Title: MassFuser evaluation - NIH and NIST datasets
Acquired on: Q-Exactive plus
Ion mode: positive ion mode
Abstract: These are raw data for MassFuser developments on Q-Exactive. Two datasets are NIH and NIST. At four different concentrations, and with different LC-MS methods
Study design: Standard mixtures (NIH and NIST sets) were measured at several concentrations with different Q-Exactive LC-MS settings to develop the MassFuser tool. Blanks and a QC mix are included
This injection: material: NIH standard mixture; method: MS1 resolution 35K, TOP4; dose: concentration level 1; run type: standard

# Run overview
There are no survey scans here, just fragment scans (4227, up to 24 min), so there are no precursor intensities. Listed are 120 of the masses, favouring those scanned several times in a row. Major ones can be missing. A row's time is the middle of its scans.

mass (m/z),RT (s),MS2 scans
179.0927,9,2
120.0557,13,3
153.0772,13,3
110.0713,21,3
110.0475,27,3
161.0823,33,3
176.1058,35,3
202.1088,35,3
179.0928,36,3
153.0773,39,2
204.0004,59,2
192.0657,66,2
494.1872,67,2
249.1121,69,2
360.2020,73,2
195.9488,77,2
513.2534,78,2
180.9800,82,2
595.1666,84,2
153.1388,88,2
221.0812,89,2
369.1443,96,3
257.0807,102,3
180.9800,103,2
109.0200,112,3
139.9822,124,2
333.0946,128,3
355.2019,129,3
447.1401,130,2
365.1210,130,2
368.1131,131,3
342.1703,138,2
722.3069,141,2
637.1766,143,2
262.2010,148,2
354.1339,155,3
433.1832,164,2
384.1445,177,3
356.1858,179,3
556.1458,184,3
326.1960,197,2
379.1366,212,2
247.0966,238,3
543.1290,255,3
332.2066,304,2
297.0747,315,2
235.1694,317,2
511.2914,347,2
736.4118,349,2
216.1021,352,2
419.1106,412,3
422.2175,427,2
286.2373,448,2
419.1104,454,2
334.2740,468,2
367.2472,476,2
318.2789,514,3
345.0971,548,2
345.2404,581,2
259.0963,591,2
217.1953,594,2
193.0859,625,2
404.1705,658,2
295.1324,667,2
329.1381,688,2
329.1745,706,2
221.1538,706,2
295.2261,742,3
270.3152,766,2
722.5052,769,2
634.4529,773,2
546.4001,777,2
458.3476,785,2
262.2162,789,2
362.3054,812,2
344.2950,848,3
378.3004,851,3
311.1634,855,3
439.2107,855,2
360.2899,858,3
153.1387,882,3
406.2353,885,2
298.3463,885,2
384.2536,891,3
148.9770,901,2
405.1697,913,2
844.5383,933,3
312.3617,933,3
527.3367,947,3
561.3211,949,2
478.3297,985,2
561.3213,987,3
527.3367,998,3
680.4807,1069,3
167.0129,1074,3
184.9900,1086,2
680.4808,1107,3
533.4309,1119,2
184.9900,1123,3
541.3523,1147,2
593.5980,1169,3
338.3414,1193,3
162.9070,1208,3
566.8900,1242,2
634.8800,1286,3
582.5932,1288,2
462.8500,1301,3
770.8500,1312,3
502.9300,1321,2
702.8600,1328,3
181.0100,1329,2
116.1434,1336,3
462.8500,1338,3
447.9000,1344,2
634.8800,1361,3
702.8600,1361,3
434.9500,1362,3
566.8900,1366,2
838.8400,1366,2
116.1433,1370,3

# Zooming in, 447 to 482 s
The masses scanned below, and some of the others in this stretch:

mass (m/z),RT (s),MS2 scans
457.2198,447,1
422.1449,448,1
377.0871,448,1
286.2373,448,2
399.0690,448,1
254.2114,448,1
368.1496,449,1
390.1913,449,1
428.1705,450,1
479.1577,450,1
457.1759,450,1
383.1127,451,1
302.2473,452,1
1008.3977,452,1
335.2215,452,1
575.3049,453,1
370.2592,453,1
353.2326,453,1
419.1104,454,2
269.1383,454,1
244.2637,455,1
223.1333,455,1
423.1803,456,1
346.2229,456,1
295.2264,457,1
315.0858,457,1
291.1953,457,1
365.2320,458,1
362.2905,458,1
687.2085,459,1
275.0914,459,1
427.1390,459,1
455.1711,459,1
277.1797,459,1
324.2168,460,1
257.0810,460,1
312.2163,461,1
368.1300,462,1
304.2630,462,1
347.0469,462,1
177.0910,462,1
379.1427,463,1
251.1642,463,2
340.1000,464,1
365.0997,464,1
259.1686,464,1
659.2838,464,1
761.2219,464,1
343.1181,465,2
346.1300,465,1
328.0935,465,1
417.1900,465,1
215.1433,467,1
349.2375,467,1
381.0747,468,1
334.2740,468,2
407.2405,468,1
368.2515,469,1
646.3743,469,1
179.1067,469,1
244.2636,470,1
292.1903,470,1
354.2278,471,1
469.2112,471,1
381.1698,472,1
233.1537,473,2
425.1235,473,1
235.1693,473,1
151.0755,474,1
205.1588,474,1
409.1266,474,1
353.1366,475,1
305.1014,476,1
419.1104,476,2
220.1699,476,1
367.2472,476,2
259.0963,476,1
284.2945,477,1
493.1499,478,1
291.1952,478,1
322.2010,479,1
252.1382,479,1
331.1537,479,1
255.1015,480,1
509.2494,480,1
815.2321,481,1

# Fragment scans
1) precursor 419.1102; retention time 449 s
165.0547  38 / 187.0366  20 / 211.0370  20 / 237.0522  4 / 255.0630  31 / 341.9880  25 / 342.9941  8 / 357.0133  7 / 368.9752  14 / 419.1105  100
Ion C22H20NaO7+, likely [M+Na]+ of C22H20O7; structure open. (p = 0.96). Class: Azaphilones.
Annotated peaks:
419.1105 C22H20NaO7+ (precursor)
255.0630 C13H12NaO4+
237.0522 C13H10NaO3+
211.0370 C11H8NaO3+
187.0366 C9H8NaO3+
165.0547 C9H9O3+

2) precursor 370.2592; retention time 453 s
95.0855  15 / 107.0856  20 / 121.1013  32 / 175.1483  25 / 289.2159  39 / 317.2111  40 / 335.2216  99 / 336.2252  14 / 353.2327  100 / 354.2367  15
Ion C20H36NO5+, likely [M+NH4]+ of C20H32O5; structure open. (p = 0.98).
Annotated peaks:
353.2327 C20H33O5+ (NH3 lost)
335.2216 C20H31O4+ (H2O + NH3 lost)
317.2111 C20H29O3+ (2 H2O + NH3 lost)
289.2159 C19H29O2+
175.1483 C13H19+
121.1013 C9H13+
107.0856 C8H11+
95.0855 C7H11+

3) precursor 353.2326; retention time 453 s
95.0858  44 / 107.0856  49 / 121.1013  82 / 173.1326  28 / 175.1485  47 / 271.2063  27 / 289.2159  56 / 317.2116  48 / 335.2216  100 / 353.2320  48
Appears at about the same time as scan 2, and the two masses fit one molecule, C20H32O5, as [M+NH4]+ there and [M+H]+ here. So this ion is probably C20H33O5+.
Annotated peaks:
353.2320 C20H33O5+ (precursor)
335.2216 C20H31O4+ (H2O lost)
317.2116 C20H29O3+ (2 H2O lost)
289.2159 C19H29O2+ (CH2O2 + H2O lost)
271.2063 C19H27O+
175.1485 C13H19+
173.1326 C13H17+
121.1013 C9H13+
107.0856 C8H11+
95.0858 C7H11+

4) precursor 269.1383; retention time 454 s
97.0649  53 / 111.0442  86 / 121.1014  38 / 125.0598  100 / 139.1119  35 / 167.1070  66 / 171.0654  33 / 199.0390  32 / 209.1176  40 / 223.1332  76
Composition C14H21O5+; not identified further. (p = 1.00).
Annotated peaks:
223.1332 C13H19O3+ (CH2O2 lost)
209.1176 C12H17O3+ (C2H4O2 lost)
171.0654 C8H11O4+ (C6H10O lost)
167.1070 C10H15O2+
139.1119 C9H15O+
125.0598 C7H9O2+
121.1014 C9H13+
111.0442 C6H7O2+
97.0649 C6H9O+

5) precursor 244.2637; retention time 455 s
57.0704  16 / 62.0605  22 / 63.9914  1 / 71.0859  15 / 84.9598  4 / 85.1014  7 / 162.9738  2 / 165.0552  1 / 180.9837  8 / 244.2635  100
Ion C15H34NO+, likely [M+H]+ of C15H33NO; structure open. (p = 0.97).
Annotated peaks:
244.2635 C15H34NO+ (precursor)
85.1014 C6H13+
71.0859 C5H11+
62.0605 C2H8NO+
57.0704 C4H9+
Structure candidates for C15H33NO [M+H]+, most likely first:
2-(tridecan-2-ylamino)ethanol, CCCCCCCCCCCC(C)NCCO (15%)
none of these (85%)

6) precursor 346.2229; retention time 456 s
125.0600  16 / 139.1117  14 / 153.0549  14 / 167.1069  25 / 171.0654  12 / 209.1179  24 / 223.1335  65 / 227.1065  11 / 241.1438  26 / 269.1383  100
Best formula C17H28O6 as [M+NH4]+; not identified further.
Annotated peaks:
269.1383 C14H21O5+
241.1438 C13H21O4+
171.0654 C8H11O4+
167.1069 C10H15O2+
153.0549 C8H9O3+
139.1117 C9H15O+
125.0600 C7H9O2+

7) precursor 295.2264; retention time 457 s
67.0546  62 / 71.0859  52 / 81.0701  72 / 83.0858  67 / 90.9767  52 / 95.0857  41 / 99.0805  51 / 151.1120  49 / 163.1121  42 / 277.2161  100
Composition C18H31O3+; not identified further. (p = 1.00).
Annotated peaks:
277.2161 C18H29O2+ (H2O lost)
163.1121 C11H15O+
151.1120 C10H15O+
99.0805 C6H11O+
95.0857 C7H11+
83.0858 C6H11+
81.0701 C6H9+
71.0859 C5H11+
67.0546 C5H7+

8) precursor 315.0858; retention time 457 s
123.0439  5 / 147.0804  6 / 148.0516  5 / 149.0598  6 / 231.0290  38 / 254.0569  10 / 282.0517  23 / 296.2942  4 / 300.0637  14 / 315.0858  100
Tentative composition C17H15O6+. (p = 0.90).
Annotated peaks:
315.0858 C17H15O6+ (precursor)
300.0637 C16H12O6+•
282.0517 C16H10O5+•
254.0569 C15H10O4+•
231.0290 C12H7O5+ (C5H8O lost)
149.0598 C9H9O2+
148.0516 C9H8O2+•
147.0804 C10H11O+
123.0439 C7H7O2+

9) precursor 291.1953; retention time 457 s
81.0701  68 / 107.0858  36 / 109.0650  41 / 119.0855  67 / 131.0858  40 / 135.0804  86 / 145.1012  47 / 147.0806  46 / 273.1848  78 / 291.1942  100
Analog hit: FA 18:3;O2 | [M+H-H2O]+ | delta -2.0157 | -H2. Ion formula C18H27O3+. The link is tentative.
Annotated peaks:
291.1942 C18H27O3+ (precursor)
273.1848 C18H25O2+ (H2O lost)
147.0806 C10H11O+
145.1012 C11H13+
135.0804 C9H11O+
131.0858 C10H11+
119.0855 C9H11+
109.0650 C7H9O+
107.0858 C8H11+
81.0701 C6H9+

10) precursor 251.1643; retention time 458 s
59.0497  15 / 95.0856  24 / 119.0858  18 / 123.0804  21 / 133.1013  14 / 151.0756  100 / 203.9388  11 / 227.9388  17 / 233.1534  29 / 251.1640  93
Composition C15H23O3+; not identified further. (p = 1.00).
Annotated peaks:
251.1640 C15H23O3+ (precursor)
233.1534 C15H21O2+ (H2O lost)
151.0756 C9H11O2+
133.1013 C10H13+
123.0804 C8H11O+
119.0858 C9H11+
95.0856 C7H11+
59.0497 C3H7O+

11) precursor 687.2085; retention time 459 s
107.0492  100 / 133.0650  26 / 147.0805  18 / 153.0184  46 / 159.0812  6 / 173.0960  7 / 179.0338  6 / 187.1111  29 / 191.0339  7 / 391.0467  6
Formula candidates: C37H35O13+, score 0.48; C25H39N2O20+, score 0.41. Fragments with one fitting formula: 107.0492 C7H7O+.

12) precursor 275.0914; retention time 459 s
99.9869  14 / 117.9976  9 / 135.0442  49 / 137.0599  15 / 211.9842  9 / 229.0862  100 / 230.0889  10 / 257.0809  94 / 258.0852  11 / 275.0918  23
Ion C15H15O5+, likely [M+H]+ of C15H14O5; structure open. (p = 0.90).
Annotated peaks:
275.0918 C15H15O5+ (precursor)
257.0809 C15H13O4+ (H2O lost)
229.0862 C14H13O3+ (CH2O2 lost)
137.0599 C8H9O2+
135.0442 C8H7O2+

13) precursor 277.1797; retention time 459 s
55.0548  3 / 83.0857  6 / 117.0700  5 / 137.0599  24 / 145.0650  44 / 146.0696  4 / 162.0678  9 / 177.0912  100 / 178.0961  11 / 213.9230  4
6-Gingerol, C17H26O4, [M+H-H2O]+, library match (level 2). SMILES CCCCCC(O)CC(=O)CCc1ccc(O)c(OC)c1 Stereochemistry is not determined. Compound class: Phenols.
Annotated peaks:
177.0912 C11H13O2+
145.0650 C10H9O+
137.0599 C8H9O2+
117.0700 C9H9+
83.0857 C6H11+
55.0548 C4H7+

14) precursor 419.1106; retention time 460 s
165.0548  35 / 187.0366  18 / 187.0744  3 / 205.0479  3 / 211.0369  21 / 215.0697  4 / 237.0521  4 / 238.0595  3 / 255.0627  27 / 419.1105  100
Ion C22H20NaO7+, likely [M+Na]+ of C22H20O7; structure open. (p = 0.97). Class: Azaphilones.
Annotated peaks:
419.1105 C22H20NaO7+ (precursor)
255.0627 C13H12NaO4+
237.0521 C13H10NaO3+
215.0697 C13H11O3+
211.0369 C11H8NaO3+
205.0479 C9H10NaO4+
187.0366 C9H8NaO3+
165.0548 C9H9O3+

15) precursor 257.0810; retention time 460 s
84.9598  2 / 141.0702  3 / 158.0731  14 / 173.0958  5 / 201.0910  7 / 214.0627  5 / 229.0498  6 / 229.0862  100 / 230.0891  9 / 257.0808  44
Appears at about the same time as scan 12, and the two masses fit one molecule, C15H14O5, as [M+H]+ there and [M+H-H2O]+ here. The ion is then C15H13O4+.
Annotated peaks:
257.0808 C15H13O4+ (precursor)
229.0862 C14H13O3+ (CO lost)
229.0498 C13H9O4+ (C2H4 lost)
201.0910 C13H13O2+ (C2O2 lost)
173.0958 C12H13O+ (C3O3 lost)
158.0731 C11H10O+•

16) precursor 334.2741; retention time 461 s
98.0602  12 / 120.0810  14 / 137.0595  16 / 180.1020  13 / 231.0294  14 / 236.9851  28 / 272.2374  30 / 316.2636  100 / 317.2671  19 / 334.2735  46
Ion C21H36NO2+, likely [M+H]+ of C21H35NO2; structure open. (p = 0.79).
Annotated peaks:
334.2735 C21H36NO2+ (precursor)
316.2636 C21H34NO+ (H2O lost)
272.2374 C19H30N+ (C2H6O2 lost)
180.1020 C10H14NO2+
137.0595 C8H9O2+
120.0810 C8H10N+
98.0602 C5H8NO+

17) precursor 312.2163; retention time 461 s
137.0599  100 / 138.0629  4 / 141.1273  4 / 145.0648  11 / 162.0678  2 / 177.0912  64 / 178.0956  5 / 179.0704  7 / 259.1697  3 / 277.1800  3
Comes out with scan 13, and the two masses fit one molecule, C17H26O4, as [M+H-H2O]+ there and [M+NH4]+ here. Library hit: 6-Gingerol; C17H26O4; [M+NH4]+; CCCCCC(O)CC(=O)CCc1ccc(O)c(OC)c1. (Phenols).
Annotated peaks:
259.1697 C17H23O2+ (2 H2O + NH3 lost)
145.0648 C10H9O+
137.0599 C8H9O2+

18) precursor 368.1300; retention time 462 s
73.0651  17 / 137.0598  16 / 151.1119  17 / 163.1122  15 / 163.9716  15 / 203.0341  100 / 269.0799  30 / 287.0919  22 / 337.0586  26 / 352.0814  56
Fragments with one fitting formula: 163.1122 C11H15O+, 151.1119 C10H15O+, 73.0651 C4H9O+.

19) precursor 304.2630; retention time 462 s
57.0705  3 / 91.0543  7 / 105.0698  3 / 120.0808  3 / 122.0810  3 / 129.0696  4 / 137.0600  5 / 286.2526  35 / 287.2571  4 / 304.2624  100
Ion C20H34NO+, likely [M+H]+ of C20H33NO; structure open. (p = 0.93).
Annotated peaks:
304.2624 C20H34NO+ (precursor)
286.2526 C20H32N+ (H2O lost)
129.0696 C10H9+
120.0808 C8H10N+
105.0698 C8H9+
91.0543 C7H7+
57.0705 C4H9+
Structure candidates, most likely first:
2-benzyl-5-nonylpyrrolidin-3-ol, CCCCCCCCCC1CC(O)C(Cc2ccccc2)N1 as [M+H]+ (52%)
2-amino-1-phenyltetradecane-3,5-diol, CCCCCCCCCC(O)CC(O)C(N)Cc1ccccc1 as [M+H-H2O]+ (4%)
CCCCCCCCC=CCC(O)C(N)Cc1ccccc1 as [M+H]+ (in silico) (3%)
none of these (41%)

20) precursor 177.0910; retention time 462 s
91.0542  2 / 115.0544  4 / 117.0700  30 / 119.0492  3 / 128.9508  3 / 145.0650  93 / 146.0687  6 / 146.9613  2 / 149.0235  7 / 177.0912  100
Composition C11H13O2+; not identified further. Possibly formed in the source. (p = 1.00).
Annotated peaks:
177.0912 C11H13O2+ (precursor)
145.0650 C10H9O+ (CH4O lost)
117.0700 C9H9+ (C2H4O2 lost)

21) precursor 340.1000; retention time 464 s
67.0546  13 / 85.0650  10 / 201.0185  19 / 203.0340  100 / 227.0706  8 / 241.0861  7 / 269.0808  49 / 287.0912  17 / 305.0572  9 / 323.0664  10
Fragments with one fitting formula: 85.0650 C5H9O+, 67.0546 C5H7+.

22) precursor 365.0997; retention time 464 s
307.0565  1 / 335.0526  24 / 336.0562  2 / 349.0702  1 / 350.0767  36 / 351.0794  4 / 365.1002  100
Tentatively 6-Demethoxytangeretin, COc1ccc(-c2cc(=O)c3c(OC)cc(OC)c(OC)c3o2)cc1 or a related isomer (C19H18O6, [M+Na]+). (p = 0.62). Class: Flavonoids.
Annotated peaks:
365.1002 C19H18NaO6+ (precursor)
350.0767 C18H15NaO6+•
335.0526 C17H12NaO6+ (C2H6 lost)

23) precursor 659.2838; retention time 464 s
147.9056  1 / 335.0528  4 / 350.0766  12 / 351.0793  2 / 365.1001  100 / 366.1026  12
Formula candidates: C30H47N2O12S+, score 0.13.

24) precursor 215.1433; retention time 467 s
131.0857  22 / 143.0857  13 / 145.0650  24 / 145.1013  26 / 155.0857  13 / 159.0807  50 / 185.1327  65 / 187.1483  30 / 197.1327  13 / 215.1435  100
Composition C15H19O+; not identified further. (p = 1.00).
Annotated peaks:
215.1435 C15H19O+ (precursor)
197.1327 C15H17+ (H2O lost)
187.1483 C14H19+ (CO lost)
185.1327 C14H17+ (CH2O lost)
159.0807 C11H11O+ (C4H8 lost)
155.0857 C12H11+ (C3H8O lost)
145.1013 C11H13+ (C4H6O lost)
145.0650 C10H9O+ (C5H10 lost)
143.0857 C11H11+ (C4H8O lost)
131.0857 C10H11+ (C5H8O lost)

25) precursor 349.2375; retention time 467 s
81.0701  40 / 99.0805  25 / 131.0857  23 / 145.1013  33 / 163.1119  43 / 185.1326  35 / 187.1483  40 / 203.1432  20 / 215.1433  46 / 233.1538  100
Composition C21H33O4+; not identified further. (p = 0.99).
Annotated peaks:
233.1538 C15H21O2+
215.1433 C15H19O+
203.1432 C14H19O+
187.1483 C14H19+
185.1326 C14H17+
163.1119 C11H15O+
145.1013 C11H13+
131.0857 C10H11+
99.0805 C6H11O+
81.0701 C6H9+

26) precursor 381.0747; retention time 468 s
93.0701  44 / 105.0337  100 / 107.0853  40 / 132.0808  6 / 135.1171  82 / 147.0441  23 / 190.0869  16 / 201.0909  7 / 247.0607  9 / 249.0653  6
Appears at about the same time as scan 22, and the two masses fit one molecule, C19H18O6, as [M+Na]+ there and [M+K]+ here. From this scan alone: Formula candidates: C16H17N2O7S+, score 0.85. If right, neutral C16H16N2O7S, [M+H]+. Assuming C16H17N2O7S+: fragments: 249.0653 C15H9N2O2+, 247.0607 C13H11O5+, 201.0909 C13H13O2+, 190.0869 C11H12NO2+, 147.0441 C9H7O2+, 132.0808 C9H10N+, 107.0853 C8H11+, 105.0337 C7H5O+, 93.0701 C7H9+.

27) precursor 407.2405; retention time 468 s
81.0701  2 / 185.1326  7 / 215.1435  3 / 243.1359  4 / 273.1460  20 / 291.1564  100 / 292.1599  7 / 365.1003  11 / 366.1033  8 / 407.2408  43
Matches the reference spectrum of [4,5-dihydroxy-3,4-bis(hydroxymethyl)-4a,8,8-trimethyl-5,6,7,8a-tetrahydro-1H-naphthalen-1-yl] hexanoate. Formula C21H36O6, ion [M+Na]+, structure CCCCCC(=O)OC1C=C(CO)C(O)(CO)C2(C)C(O)CCC(C)(C)C12. Isomers are not excluded. Class: Lipids and lipid-like molecules / Fatty Acyls.
Annotated peaks:
407.2408 C21H36NaO6+ (precursor)
291.1564 C15H24NaO4+
273.1460 C15H22NaO3+
243.1359 C14H20NaO2+
215.1435 C15H19O+
185.1326 C14H17+
81.0701 C6H9+

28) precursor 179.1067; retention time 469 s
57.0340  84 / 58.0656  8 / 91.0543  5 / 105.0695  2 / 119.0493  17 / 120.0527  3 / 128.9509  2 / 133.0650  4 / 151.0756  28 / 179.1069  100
Ion C11H15O2+, likely [M+H]+ of C11H14O2; structure open. (p = 0.94).
Annotated peaks:
179.1069 C11H15O2+ (precursor)
151.0756 C9H11O2+ (C2H4 lost)
133.0650 C9H9O+ (C2H6O lost)
119.0493 C8H7O+ (C3H8O lost)
91.0543 C7H7+ (C4H8O2 lost)
57.0340 C3H5O+
Structure candidates for C11H14O2 [M+H]+, most likely first:
1-(4-ethoxyphenyl)propan-1-one, CCOc1ccc(C(=O)CC)cc1 (19%)
5-phenylvaleric acid, O=C(O)CCCCc1ccccc1 (5%)
none of these (76%)

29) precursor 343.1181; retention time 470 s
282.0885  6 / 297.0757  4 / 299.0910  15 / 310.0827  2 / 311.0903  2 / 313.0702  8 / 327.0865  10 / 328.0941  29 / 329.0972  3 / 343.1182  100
Comes out with scan 22, and the two masses fit one molecule, C19H18O6, as [M+Na]+ there and [M+H]+ here. The ion is then C19H19O6+.
Annotated peaks:
343.1182 C19H19O6+ (precursor)
328.0941 C18H16O6+•
327.0865 C18H15O6+ (CH4 lost)
313.0702 C17H13O6+ (C2H6 lost)
311.0903 C18H15O5+ (CH4O lost)
299.0910 C17H15O5+ (C2H4O lost)
297.0757 C17H13O5+ (C2H6O lost)
282.0885 C17H14O4+•

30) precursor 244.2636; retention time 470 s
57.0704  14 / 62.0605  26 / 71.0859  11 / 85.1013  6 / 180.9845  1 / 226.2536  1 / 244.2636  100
Ion C15H34NO+, likely [M+H]+ of C15H33NO; structure open. (p = 0.99).
Annotated peaks:
244.2636 C15H34NO+ (precursor)
85.1013 C6H13+
71.0859 C5H11+
62.0605 C2H8NO+
57.0704 C4H9+
Structure candidates for C15H33NO [M+H]+, most likely first:
2-(tridecan-2-ylamino)ethanol, CCCCCCCCCCCC(C)NCCO (16%)
none of these (84%)

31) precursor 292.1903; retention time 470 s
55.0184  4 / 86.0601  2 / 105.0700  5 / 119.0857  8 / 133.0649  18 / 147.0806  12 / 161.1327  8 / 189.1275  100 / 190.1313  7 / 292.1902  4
Composition C17H26NO3+; not identified further. (p = 1.00). Class: Pyrrolidines.
Annotated peaks:
292.1902 C17H26NO3+ (precursor)
189.1275 C13H17O+
161.1327 C12H17+
147.0806 C10H11O+
133.0649 C9H9O+
119.0857 C9H11+
105.0700 C8H9+

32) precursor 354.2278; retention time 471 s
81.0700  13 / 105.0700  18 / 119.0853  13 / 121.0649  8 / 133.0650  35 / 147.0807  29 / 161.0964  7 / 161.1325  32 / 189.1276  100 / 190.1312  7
Tentative composition C19H32NO5+. (p = 0.54).
Annotated peaks:
189.1276 C13H17O+
161.1325 C12H17+
161.0964 C11H13O+
147.0807 C10H11O+
133.0650 C9H9O+
121.0649 C8H9O+
119.0853 C9H11+
105.0700 C8H9+
81.0700 C6H9+

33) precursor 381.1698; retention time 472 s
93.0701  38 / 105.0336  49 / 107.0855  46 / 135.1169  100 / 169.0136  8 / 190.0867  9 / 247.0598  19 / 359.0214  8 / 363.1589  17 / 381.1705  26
Composition C23H25O5+; not identified further. (p = 0.97). Class: Benzene and substituted derivatives.
Annotated peaks:
381.1705 C23H25O5+ (precursor)
363.1589 C23H23O4+ (H2O lost)
247.0598 C13H11O5+
169.0136 C7H5O5+
135.1169 C10H15+
107.0855 C8H11+
105.0336 C7H5O+
93.0701 C7H9+

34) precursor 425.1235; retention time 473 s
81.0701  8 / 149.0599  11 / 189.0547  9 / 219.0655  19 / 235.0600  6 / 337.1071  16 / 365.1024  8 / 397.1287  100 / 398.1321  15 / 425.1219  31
C23H22O9, seen as [M+H-H2O]+. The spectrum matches Villol, C=C(C)C1Cc2c(cc(O)c3c2OC2C(O)Oc4cc(OC)c(OC)cc4C2(O)C3=O)O1 (MSI level 2). Compound class: Phenylpropanoids and polyketides / Isoflavonoids.
Annotated peaks:
425.1219 C23H21O8+ (precursor)
397.1287 C22H21O7+ (CO lost)
365.1024 C21H17O6+ (C2H4O2 lost)
337.1071 C20H17O5+ (C3H4O3 lost)
235.0600 C12H11O5+
219.0655 C12H11O4+
189.0547 C11H9O3+
149.0599 C9H9O2+
81.0701 C6H9+

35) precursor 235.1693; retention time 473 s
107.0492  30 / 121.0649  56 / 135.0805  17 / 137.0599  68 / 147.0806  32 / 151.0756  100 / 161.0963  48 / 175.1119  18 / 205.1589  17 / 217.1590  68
Composition C15H23O2+; not identified further. (p = 1.00).
Annotated peaks:
217.1590 C15H21O+ (H2O lost)
205.1589 C14H21O+ (CH2O lost)
175.1119 C12H15O+ (C3H8O lost)
161.0963 C11H13O+ (C4H10O lost)
151.0756 C9H11O2+ (C6H12 lost)
147.0806 C10H11O+ (C5H12O lost)
137.0599 C8H9O2+ (C7H14 lost)
135.0805 C9H11O+
121.0649 C8H9O+
107.0492 C7H7O+

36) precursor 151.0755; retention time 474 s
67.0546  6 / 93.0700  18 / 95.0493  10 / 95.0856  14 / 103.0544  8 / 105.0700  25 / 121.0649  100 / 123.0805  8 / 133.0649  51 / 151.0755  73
Composition C9H11O2+; not identified further. (p = 1.00).
Annotated peaks:
151.0755 C9H11O2+ (precursor)
133.0649 C9H9O+ (H2O lost)
123.0805 C8H11O+ (CO lost)
121.0649 C8H9O+ (CH2O lost)
105.0700 C8H9+ (CH2O2 lost)
103.0544 C8H7+ (CH4O2 lost)
95.0856 C7H11+ (C2O2 lost)
95.0493 C6H7O+ (C3H4O lost)
93.0700 C7H9+ (C2H2O2 lost)
67.0546 C5H7+ (C4H4O2 lost)

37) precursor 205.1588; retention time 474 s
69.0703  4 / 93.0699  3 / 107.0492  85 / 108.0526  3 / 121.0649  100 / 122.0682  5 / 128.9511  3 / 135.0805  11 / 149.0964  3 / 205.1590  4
Composition C14H21O+; not identified further. (p = 0.97).
Annotated peaks:
205.1590 C14H21O+ (precursor)
135.0805 C9H11O+ (C5H10 lost)
121.0649 C8H9O+ (C6H12 lost)
107.0492 C7H7O+ (C7H14 lost)
69.0703 C5H9+

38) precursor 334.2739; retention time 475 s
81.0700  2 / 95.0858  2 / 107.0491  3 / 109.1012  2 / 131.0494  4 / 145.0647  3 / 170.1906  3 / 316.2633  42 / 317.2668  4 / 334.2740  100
Composition C21H36NO2+; not identified further. (p = 0.99).
Annotated peaks:
334.2740 C21H36NO2+ (precursor)
316.2633 C21H34NO+ (H2O lost)
170.1906 C11H24N+
145.0647 C10H9O+
131.0494 C9H7O+
107.0491 C7H7O+
95.0858 C7H11+
81.0700 C6H9+

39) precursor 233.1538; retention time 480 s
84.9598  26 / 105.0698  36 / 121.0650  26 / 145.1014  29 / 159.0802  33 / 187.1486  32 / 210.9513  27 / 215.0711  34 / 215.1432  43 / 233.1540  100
Composition C15H21O2+; not identified further. (p = 1.00).
Annotated peaks:
233.1540 C15H21O2+ (precursor)
215.1432 C15H19O+ (H2O lost)
187.1486 C14H19+ (CH2O2 lost)
159.0802 C11H11O+ (C4H10O lost)
145.1014 C11H13+ (C4H8O2 lost)
121.0650 C8H9O+
105.0698 C8H9+
Structure candidates for C15H20O2 [M+H]+, most likely first:
Isovelleral, CC1(C)CC2C=C(C=O)C3(C=O)CC3(C)C2C1 (12%)
none of these (88%)

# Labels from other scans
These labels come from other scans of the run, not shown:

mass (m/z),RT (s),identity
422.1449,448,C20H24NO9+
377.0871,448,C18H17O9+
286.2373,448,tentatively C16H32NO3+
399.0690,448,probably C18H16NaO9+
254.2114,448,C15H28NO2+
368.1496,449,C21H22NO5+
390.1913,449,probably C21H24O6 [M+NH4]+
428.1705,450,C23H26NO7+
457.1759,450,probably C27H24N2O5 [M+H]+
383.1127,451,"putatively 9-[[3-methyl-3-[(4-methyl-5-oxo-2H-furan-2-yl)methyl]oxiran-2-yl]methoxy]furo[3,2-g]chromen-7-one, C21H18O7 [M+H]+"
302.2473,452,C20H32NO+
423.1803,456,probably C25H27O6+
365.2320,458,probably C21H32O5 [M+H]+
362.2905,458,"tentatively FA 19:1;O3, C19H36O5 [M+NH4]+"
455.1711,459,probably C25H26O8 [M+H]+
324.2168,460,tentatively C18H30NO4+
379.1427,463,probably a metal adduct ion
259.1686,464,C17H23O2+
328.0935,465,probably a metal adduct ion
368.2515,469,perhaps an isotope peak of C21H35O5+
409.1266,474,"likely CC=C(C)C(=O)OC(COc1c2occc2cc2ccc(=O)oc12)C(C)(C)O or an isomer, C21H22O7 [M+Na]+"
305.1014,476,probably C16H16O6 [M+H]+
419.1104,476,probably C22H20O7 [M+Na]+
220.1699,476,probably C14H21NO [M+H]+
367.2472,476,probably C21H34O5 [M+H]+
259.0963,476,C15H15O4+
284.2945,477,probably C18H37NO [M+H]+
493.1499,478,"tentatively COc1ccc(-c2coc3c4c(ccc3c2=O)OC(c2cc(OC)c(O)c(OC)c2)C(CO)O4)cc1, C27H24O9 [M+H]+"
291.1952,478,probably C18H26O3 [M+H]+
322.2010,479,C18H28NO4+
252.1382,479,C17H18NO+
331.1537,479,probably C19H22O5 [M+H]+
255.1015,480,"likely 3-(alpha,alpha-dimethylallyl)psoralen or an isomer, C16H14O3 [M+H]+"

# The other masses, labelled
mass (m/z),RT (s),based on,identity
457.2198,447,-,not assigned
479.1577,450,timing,probably [M+Na]+ of the molecule that gives 457.1759 (C27H24N2O5)
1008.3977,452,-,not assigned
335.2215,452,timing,probably [M+H-H2O]+ of the molecule that gives 370.2592 (C20H32O5)
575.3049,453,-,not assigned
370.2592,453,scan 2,probably C20H32O5 [M+NH4]+
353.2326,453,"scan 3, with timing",probably [M+H]+ of the molecule that gives 370.2592 (C20H32O5)
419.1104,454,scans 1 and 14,probably C22H20O7 [M+Na]+
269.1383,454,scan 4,C14H21O5+
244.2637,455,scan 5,probably C15H33NO [M+H]+
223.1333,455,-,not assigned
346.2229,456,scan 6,probably C17H28O6 [M+NH4]+
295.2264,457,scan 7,C18H31O3+
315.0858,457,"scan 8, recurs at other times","tentatively C17H15O6+ (perhaps background, or a peak's tail)"
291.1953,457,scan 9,C18H27O3+
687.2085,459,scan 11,not assigned
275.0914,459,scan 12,probably C15H14O5 [M+H]+
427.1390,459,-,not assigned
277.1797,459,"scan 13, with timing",probably [M+H-H2O]+ of the molecule that gives 312.2163 (putatively 6-Gingerol)
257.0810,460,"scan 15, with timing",probably [M+H-H2O]+ of the molecule that gives 275.0914 (C15H14O5)
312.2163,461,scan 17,"putatively 6-Gingerol, C17H26O4 [M+NH4]+"
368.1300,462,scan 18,not assigned
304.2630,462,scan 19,probably C20H33NO [M+H]+
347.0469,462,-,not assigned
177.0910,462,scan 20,C11H13O2+
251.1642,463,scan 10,C15H23O3+
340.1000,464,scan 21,not assigned
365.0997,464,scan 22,"tentatively 6-Demethoxytangeretin or an isomer, C19H18O6 [M+Na]+"
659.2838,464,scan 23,not assigned
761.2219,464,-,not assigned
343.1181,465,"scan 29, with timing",probably [M+H]+ of the molecule that gives 365.0997 (tentatively 6-Demethoxytangeretin or an isomer)
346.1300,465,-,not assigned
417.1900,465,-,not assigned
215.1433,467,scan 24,C15H19O+
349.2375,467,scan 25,C21H33O4+
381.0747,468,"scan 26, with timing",probably [M+K]+ of the molecule that gives 365.0997 (tentatively 6-Demethoxytangeretin or an isomer)
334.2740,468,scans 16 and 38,probably C21H35NO2 [M+H]+
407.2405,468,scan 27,"putatively [4,5-dihydroxy-3,4-bis(hydroxymethyl)-4a,8,8-trimethyl-5,6,7,8a-tetrahydro-1H-naphthalen-1-yl] hexanoate, C21H36O6 [M+Na]+"
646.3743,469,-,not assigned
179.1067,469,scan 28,probably C11H14O2 [M+H]+
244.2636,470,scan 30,probably C15H33NO [M+H]+
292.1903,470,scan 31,C17H26NO3+
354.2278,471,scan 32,tentatively C19H32NO5+
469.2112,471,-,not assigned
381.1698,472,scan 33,C23H25O5+
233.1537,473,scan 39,C15H21O2+
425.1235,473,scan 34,"putatively Villol, C23H22O9 [M+H-H2O]+"
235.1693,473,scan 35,C15H23O2+
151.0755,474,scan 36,C9H11O2+
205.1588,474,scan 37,C14H21O+
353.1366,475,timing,probably [M+Na]+ of the molecule that gives 331.1537 (C19H22O5)
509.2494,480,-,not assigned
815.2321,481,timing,probably [2M+Na]+ of the molecule that gives 419.1104 (C22H20O7)

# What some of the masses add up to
- At 450 s, 2 masses probably come from one molecule, C27H24N2O5: 457.1759 [M+H]+ and 479.1577 [M+Na]+.
- At 453 s, 3 masses probably come from one molecule, C20H32O5: 370.2592 [M+NH4]+, 353.2326 [M+H]+ and 335.2215 [M+H-H2O]+.
- At 459 s, 2 masses probably come from one molecule, C15H14O5: 275.0914 [M+H]+ and 257.0810 [M+H-H2O]+.
- At 461 s, 2 masses probably come from one molecule, putatively 6-Gingerol (C17H26O4): 312.2163 [M+NH4]+ and 277.1797 [M+H-H2O]+.
- At 464 s, 3 masses probably come from one molecule, tentatively 6-Demethoxytangeretin or an isomer (C19H18O6): 365.0997 [M+Na]+, 343.1181 [M+H]+ and 381.0747 [M+K]+.
- At 476 s, 2 masses probably come from one molecule, C22H20O7: 419.1104 [M+Na]+ and 815.2321 [2M+Na]+.
- At 479 s, 2 masses probably come from one molecule, C19H22O5: 331.1537 [M+H]+ and 353.1366 [M+Na]+.